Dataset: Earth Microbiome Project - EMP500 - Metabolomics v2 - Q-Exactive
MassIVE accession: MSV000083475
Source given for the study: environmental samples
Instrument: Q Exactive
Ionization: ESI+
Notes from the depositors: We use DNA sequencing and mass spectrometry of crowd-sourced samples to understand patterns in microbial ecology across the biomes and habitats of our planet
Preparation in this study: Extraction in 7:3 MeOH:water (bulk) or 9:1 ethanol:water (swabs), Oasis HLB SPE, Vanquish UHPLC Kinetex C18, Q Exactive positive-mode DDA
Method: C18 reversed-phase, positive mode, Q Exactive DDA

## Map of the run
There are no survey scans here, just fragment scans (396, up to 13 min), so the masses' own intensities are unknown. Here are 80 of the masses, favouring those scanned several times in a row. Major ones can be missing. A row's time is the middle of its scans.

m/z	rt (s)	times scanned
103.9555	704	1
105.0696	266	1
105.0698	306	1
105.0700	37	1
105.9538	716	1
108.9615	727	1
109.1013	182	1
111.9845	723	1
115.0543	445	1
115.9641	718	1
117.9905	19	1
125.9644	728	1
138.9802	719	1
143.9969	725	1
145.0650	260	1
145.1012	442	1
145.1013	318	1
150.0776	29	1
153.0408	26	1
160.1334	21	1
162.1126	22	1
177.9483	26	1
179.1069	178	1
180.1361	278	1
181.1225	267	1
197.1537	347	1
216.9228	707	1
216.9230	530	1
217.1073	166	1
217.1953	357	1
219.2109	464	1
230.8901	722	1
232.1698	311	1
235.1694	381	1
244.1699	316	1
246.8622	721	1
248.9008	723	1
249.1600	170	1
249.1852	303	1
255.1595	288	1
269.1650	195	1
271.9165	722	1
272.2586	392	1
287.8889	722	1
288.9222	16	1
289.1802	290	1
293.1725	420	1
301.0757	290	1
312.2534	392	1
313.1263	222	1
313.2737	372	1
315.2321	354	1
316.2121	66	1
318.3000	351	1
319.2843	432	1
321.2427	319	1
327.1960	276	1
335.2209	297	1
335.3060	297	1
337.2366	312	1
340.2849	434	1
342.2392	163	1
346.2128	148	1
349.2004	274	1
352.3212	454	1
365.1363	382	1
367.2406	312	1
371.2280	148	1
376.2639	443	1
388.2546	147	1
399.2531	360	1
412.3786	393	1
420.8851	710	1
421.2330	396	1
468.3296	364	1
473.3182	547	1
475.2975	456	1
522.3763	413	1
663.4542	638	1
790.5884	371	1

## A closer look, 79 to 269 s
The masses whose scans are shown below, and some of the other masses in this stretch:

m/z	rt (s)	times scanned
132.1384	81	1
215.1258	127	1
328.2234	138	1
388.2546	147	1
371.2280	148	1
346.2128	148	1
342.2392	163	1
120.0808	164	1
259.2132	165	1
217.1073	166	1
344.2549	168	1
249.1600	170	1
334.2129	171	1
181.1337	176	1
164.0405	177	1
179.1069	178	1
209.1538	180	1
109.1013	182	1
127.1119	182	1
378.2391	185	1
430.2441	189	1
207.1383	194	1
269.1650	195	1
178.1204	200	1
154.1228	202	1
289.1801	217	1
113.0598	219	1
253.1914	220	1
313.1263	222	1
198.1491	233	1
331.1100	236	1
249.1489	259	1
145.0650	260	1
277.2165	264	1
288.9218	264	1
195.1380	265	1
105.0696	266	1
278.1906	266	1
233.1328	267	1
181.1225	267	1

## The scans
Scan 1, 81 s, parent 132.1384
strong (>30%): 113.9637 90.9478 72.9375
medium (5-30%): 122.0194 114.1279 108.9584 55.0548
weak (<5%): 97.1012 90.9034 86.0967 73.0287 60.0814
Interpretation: Best ion formula, uncertain: C7H18NO+. Much of the strong signal is not assigned to this ion.

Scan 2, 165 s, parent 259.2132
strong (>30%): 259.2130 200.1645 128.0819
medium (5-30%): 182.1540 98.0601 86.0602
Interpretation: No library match. Formula candidates: C12H27N4O2+, score 0.77. Top candidate: [M+H]+ of C12H26N4O2. If C12H27N4O2+: fragments: 200.1645 C11H22NO2+, 182.1540 C11H20NO+, 128.0819 C5H10N3O+, 98.0601 C5H8NO+, 86.0602 C4H8NO+.

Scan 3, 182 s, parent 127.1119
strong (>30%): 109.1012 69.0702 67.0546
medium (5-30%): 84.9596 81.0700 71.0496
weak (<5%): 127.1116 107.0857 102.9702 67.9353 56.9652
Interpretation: Composition C8H15O+; not identified further. Estimated probability 1.00.
Peak formulas, by exact mass:
  127.1116 = C8H15O+ precursor
  109.1012 = C8H13+ loss of H2O
  81.0700 = C6H9+ loss of C2H6O
  71.0496 = C4H7O+ loss of C4H8
  69.0702 = C5H9+ loss of C3H6O
  67.0546 = C5H7+ loss of C3H8O
Ranked candidates for C8H14O [M+H]+:
  sulcatone, CC(=O)CCC=C(C)C 32%
  5-Octen-2-one, CCC=CCCC(C)=O 5%
  5-Methyl-5-hepten-2-one, CC=C(C)CCC(C)=O 5%
  other 58%

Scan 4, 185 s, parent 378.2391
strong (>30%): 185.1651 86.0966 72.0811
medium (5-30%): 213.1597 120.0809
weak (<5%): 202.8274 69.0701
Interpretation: Ion C20H32N3O4+, likely [M+H]+ of C20H31N3O4; structure open. Estimated probability 1.00. Class: Polypeptides.
Peak formulas, by exact mass:
  213.1597 = C11H21N2O2+
  185.1651 = C10H21N2O+
  120.0809 = C8H10N+
  86.0966 = C5H12N+
  72.0811 = C4H10N+
Ranked candidates for C20H31N3O4 [M+H]+:
  Ile-Val-Phe, CCC(C)C(N)C(=O)NC(C(=O)NC(Cc1ccccc1)C(=O)O)C(C)C 44%
  Leu-Val-Phe, CC(C)CC(N)C(=O)NC(C(=O)NC(Cc1ccccc1)C(=O)O)C(C)C 4%
  Val-Ile-Phe, CCC(C)C(NC(=O)C(N)C(C)C)C(=O)NC(Cc1ccccc1)C(=O)O 3%
  other 49%

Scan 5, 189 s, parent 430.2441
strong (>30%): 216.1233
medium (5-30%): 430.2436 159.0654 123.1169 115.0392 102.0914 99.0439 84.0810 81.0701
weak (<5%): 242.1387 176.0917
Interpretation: Composition C21H36NO8+; not identified further. Estimated probability 0.99. Class: Carboxylic acids and derivatives.
Peak formulas, by exact mass:
  430.2436 = C21H36NO8+ precursor
  216.1233 = C10H18NO4+
  176.0917 = C7H14NO4+
  159.0654 = C7H11O4+
  123.1169 = C9H15+
  115.0392 = C5H7O3+
  102.0914 = C5H12NO+
  99.0439 = C5H7O2+
  84.0810 = C5H10N+
  81.0701 = C6H9+

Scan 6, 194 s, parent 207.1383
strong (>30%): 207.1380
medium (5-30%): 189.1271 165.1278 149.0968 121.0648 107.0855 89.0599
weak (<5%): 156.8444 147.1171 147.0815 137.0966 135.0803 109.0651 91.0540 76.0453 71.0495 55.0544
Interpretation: Ion C13H19O2+, likely [M+H]+ of C13H18O2; structure open. Estimated probability 0.94.
Peak formulas, by exact mass:
  207.1380 = C13H19O2+ precursor
  189.1271 = C13H17O+ loss of H2O
  165.1278 = C11H17O+ loss of C2H2O
  149.0968 = C10H13O+ loss of C3H6O
  147.1171 = C11H15+ loss of C2H4O2
  147.0815 = C10H11O+ loss of C3H8O
  137.0966 = C9H13O+ loss of C4H6O
  135.0803 = C9H11O+ loss of C4H8O
  121.0648 = C8H9O+ loss of C5H10O
  109.0651 = C7H9O+ loss of C6H10O
  107.0855 = C8H11+
  91.0540 = C7H7+
  71.0495 = C4H7O+
  55.0544 = C4H7+
Ranked candidates for C13H18O2 [M+H]+:
  3,5,5-trimethyl-4-[(E)-3-oxobut-1-enyl]cyclohex-3-en-1-one, CC(=O)C=CC1=C(C)CC(=O)CC1(C)C 12%
  CC1=CCC2(O1)C(C)=CC(=O)CC2(C)C 5%
  4-Oxo-b-ionone, CC(=O)C=CC1=C(C)C(=O)CCC1(C)C 4%
  other 79%

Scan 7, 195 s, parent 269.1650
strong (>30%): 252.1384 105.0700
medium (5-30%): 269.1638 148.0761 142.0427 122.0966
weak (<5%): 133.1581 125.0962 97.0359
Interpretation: Likely 2-(2-aminoethyl)-N-(2-phenylethyl)benzamide, NCCc1ccccc1C(=O)NCCc1ccccc1 (C17H20N2O, [M+H]+). Estimated probability 0.73. Class: Benzene and substituted derivatives.
Peak formulas, by exact mass:
  269.1638 = C17H21N2O+ precursor
  252.1384 = C17H18NO+ loss of NH3
  148.0761 = C9H10NO+
  125.0962 = C8H13O+
  122.0966 = C8H12N+
  105.0700 = C8H9+ (piece *CCc1ccccc1)
Ranked candidates for C17H20N2O [M+H]+:
  2-(2-aminoethyl)-N-(2-phenylethyl)benzamide, NCCc1ccccc1C(=O)NCCc1ccccc1 73%
  other 27%

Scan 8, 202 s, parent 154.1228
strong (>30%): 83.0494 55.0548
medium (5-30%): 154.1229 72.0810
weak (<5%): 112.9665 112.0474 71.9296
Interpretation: Composition C9H16NO+; not identified further. Estimated probability 1.00.
Peak formulas, by exact mass:
  154.1229 = C9H16NO+ precursor
  83.0494 = C5H7O+ loss of C4H9N
  72.0810 = C4H10N+ loss of C5H6O
  55.0548 = C4H7+ loss of C5H9NO

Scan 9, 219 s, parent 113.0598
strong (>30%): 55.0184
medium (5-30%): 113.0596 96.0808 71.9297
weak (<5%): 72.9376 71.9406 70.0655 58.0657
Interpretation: Composition C6H9O2+; not identified further. Estimated probability 0.99.
Peak formulas, by exact mass:
  113.0596 = C6H9O2+ precursor
  55.0184 = C3H3O+ loss of C3H6O

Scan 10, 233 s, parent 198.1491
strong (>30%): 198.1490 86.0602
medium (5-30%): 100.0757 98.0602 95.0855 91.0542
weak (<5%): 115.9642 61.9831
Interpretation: Composition C11H20NO2+; not identified further. Estimated probability 1.00. Class: Pyrrolidines.
Peak formulas, by exact mass:
  198.1490 = C11H20NO2+ precursor
  100.0757 = C5H10NO+ loss of C6H10O
  98.0602 = C5H8NO+
  95.0855 = C7H11+
  91.0542 = C7H7+
  86.0602 = C4H8NO+

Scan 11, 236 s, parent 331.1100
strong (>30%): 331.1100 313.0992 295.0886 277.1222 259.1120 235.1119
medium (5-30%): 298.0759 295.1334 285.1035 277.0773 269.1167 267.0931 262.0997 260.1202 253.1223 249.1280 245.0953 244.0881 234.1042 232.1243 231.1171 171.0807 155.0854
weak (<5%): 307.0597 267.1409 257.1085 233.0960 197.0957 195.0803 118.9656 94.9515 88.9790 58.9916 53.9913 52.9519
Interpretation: Best ion formula, uncertain: C19H20ClO3+. Estimated probability 0.77.
Peak formulas, by exact mass:
  331.1100 = C19H20ClO3+ precursor
  313.0992 = C19H18ClO2+ loss of H2O
  298.0759 = C18H15ClO2+•
  295.1334 = C19H19O3+ loss of HCl
  295.0886 = C19H16ClO+ loss of 2 H2O
  285.1035 = C18H18ClO+ loss of CH2O2
  277.1222 = C19H17O2+
  277.0773 = C19H14Cl+ loss of 3 H2O
  269.1167 = C17H17O3+ loss of C2H3Cl
  267.0931 = C18H16Cl+ loss of CH2O2 + H2O
  260.1202 = C19H16O+•
  259.1120 = C19H15O+
  257.1085 = C17H18Cl+ loss of C2H2O3
  253.1223 = C17H17O2+ loss of C2H3ClO
  249.1280 = C18H17O+ loss of CH3ClO2
  235.1119 = C17H15O+ loss of C2H5ClO2
  233.0960 = C17H13O+
  231.1171 = C18H15+
  171.0807 = C12H11O+
  155.0854 = C12H11+

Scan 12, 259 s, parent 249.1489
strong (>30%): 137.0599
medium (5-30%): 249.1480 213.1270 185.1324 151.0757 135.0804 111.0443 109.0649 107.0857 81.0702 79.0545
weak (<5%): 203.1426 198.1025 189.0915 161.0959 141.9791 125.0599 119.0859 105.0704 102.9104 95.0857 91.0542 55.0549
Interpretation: Composition C15H21O3+; not identified further. Estimated probability 1.00.
Peak formulas, by exact mass:
  249.1480 = C15H21O3+ precursor
  213.1270 = C15H17O+ loss of 2 H2O
  203.1426 = C14H19O+ loss of CH2O2
  189.0915 = C12H13O2+ loss of C3H8O
  185.1324 = C14H17+ loss of CH2O2 + H2O
  161.0959 = C11H13O+ loss of C4H8O2
  151.0757 = C9H11O2+ loss of C6H10O
  137.0599 = C8H9O2+
  135.0804 = C9H11O+
  125.0599 = C7H9O2+
  111.0443 = C6H7O2+
  109.0649 = C7H9O+
  107.0857 = C8H11+
  81.0702 = C6H9+
  79.0545 = C6H7+

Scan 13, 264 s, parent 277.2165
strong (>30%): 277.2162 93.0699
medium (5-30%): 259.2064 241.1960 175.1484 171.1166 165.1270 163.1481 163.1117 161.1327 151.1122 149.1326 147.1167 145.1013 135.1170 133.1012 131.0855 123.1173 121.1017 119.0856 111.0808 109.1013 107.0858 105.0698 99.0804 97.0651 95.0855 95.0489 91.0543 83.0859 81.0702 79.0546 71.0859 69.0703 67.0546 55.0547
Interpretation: Composition C18H29O2+; not identified further. Estimated probability 1.00.
Peak formulas, by exact mass:
  277.2162 = C18H29O2+ precursor
  259.2064 = C18H27O+ loss of H2O
  241.1960 = C18H25+ loss of 2 H2O
  175.1484 = C13H19+
  165.1270 = C11H17O+
  163.1481 = C12H19+
  163.1117 = C11H15O+
  161.1327 = C12H17+
  151.1122 = C10H15O+
  149.1326 = C11H17+
  147.1167 = C11H15+
  145.1013 = C11H13+
  135.1170 = C10H15+
  133.1012 = C10H13+
  131.0855 = C10H11+
  123.1173 = C9H15+
  121.1017 = C9H13+
  119.0856 = C9H11+
  111.0808 = C7H11O+
  109.1013 = C8H13+
  107.0858 = C8H11+
  105.0698 = C8H9+
  99.0804 = C6H11O+
  97.0651 = C6H9O+
  95.0855 = C7H11+
  95.0489 = C6H7O+
  93.0699 = C7H9+
  91.0543 = C7H7+
  83.0859 = C6H11+
  81.0702 = C6H9+
  79.0546 = C6H7+
  71.0859 = C5H11+
  69.0703 = C5H9+
  67.0546 = C5H7+
  55.0547 = C4H7+

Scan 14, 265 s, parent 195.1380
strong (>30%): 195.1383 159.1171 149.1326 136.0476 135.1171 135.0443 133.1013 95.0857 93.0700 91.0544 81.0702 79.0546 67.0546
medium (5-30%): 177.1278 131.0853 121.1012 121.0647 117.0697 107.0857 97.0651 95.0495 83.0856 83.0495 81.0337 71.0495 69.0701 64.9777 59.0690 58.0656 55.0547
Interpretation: Composition C12H19O2+; not identified further. Estimated probability 1.00.
Peak formulas, by exact mass:
  195.1383 = C12H19O2+ precursor
  177.1278 = C12H17O+ loss of H2O
  159.1171 = C12H15+ loss of 2 H2O
  149.1326 = C11H17+ loss of CH2O2
  135.1171 = C10H15+ loss of C2H4O2
  133.1013 = C10H13+ loss of C2H6O2
  131.0853 = C10H11+
  121.1012 = C9H13+ loss of C3H6O2
  121.0647 = C8H9O+ loss of C4H10O
  117.0697 = C9H9+
  107.0857 = C8H11+ loss of C4H8O2
  97.0651 = C6H9O+ loss of C6H10O
  95.0857 = C7H11+
  95.0495 = C6H7O+
  93.0700 = C7H9+
  91.0544 = C7H7+
  83.0856 = C6H11+
  83.0495 = C5H7O+
  81.0702 = C6H9+
  81.0337 = C5H5O+
  79.0546 = C6H7+
  71.0495 = C4H7O+
  69.0701 = C5H9+
  67.0546 = C5H7+
  55.0547 = C4H7+

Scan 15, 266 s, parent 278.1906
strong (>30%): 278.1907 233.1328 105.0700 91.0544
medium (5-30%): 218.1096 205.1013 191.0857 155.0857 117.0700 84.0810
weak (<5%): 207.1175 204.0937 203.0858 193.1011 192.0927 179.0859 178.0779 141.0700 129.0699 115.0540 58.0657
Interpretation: C20H23N, seen as [M+H]+. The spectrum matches Amitriptyline, CN(C)CCC=C1c2ccccc2CCc2ccccc21 (MSI level 2). Compound class: Dibenzocycloheptenes.
Peak formulas, by exact mass:
  278.1907 = C20H24N+ precursor
  233.1328 = C18H17+ loss of C2H7N
  218.1096 = C17H14+•
  207.1175 = C16H15+ (piece *C=C1c2ccccc2CCc2ccccc21)
  205.1013 = C16H13+ (piece *C=C1c2ccccc2CCc2ccccc21)
  193.1011 = C15H13+ loss of C5H11N
  191.0857 = C15H11+ loss of C5H13N
  179.0859 = C14H11+ loss of C6H13N
  155.0857 = C12H11+
  141.0700 = C11H9+
  129.0699 = C10H9+
  117.0700 = C9H9+
  115.0540 = C9H7+
  105.0700 = C8H9+
  91.0544 = C7H7+ benzyl/tropylium
  84.0810 = C5H10N+
  58.0657 = C3H8N+ dimethyliminium

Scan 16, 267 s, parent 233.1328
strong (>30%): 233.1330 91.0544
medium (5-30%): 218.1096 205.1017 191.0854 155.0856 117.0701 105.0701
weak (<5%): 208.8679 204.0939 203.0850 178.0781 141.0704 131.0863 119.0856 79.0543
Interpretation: Composition C18H17+; not identified further. Estimated probability 1.00.
Peak formulas, by exact mass:
  233.1330 = C18H17+ precursor
  218.1096 = C17H14+•
  205.1017 = C16H13+ loss of C2H4
  204.0939 = C16H12+•
  203.0850 = C16H11+ loss of C2H6
  191.0854 = C15H11+ loss of C3H6
  178.0781 = C14H10+•
  155.0856 = C12H11+ loss of C6H6
  141.0704 = C11H9+ loss of C7H8
  131.0863 = C10H11+
  119.0856 = C9H11+
  117.0701 = C9H9+
  105.0701 = C8H9+
  91.0544 = C7H7+

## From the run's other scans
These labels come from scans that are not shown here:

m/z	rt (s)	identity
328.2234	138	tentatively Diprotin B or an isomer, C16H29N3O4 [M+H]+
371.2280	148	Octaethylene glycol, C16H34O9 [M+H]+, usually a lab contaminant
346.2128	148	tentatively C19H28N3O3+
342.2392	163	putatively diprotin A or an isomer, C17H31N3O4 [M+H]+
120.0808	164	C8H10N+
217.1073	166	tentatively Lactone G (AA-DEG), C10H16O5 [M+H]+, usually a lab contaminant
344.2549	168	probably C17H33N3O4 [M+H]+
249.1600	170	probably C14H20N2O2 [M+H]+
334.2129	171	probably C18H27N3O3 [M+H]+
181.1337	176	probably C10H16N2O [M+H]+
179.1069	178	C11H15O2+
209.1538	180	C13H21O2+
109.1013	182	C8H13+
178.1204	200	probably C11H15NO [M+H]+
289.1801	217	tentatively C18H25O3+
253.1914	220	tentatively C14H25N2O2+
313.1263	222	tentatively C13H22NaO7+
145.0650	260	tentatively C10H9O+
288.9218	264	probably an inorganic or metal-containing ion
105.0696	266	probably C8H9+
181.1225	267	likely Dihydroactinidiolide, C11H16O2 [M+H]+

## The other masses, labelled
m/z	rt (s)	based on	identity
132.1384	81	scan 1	tentatively C7H18NO+ (the spectrum may be mixed)
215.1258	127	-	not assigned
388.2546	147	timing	probably [M+NH4]+ of the molecule that gives 371.2280 (Octaethylene glycol), usually a lab contaminant
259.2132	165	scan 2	not assigned
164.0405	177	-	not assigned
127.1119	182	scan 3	C8H15O+
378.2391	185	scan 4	probably C20H31N3O4 [M+H]+
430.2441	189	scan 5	C21H36NO8+
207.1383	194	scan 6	probably C13H18O2 [M+H]+
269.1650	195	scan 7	likely 2-(2-aminoethyl)-N-(2-phenylethyl)benzamide, C17H20N2O [M+H]+
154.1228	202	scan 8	C9H16NO+
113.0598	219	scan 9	C6H9O2+
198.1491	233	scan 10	C11H20NO2+
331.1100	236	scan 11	tentatively C19H20ClO3+
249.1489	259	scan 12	C15H21O3+
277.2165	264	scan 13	C18H29O2+
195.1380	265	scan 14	C12H19O2+
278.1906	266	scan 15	putatively Amitriptyline, C20H23N [M+H]+
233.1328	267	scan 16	C18H17+

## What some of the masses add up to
- At 148 s, 2 masses probably come from one molecule, Octaethylene glycol (C16H34O9), usually a lab contaminant: 371.2280 [M+H]+ and 388.2546 [M+NH4]+.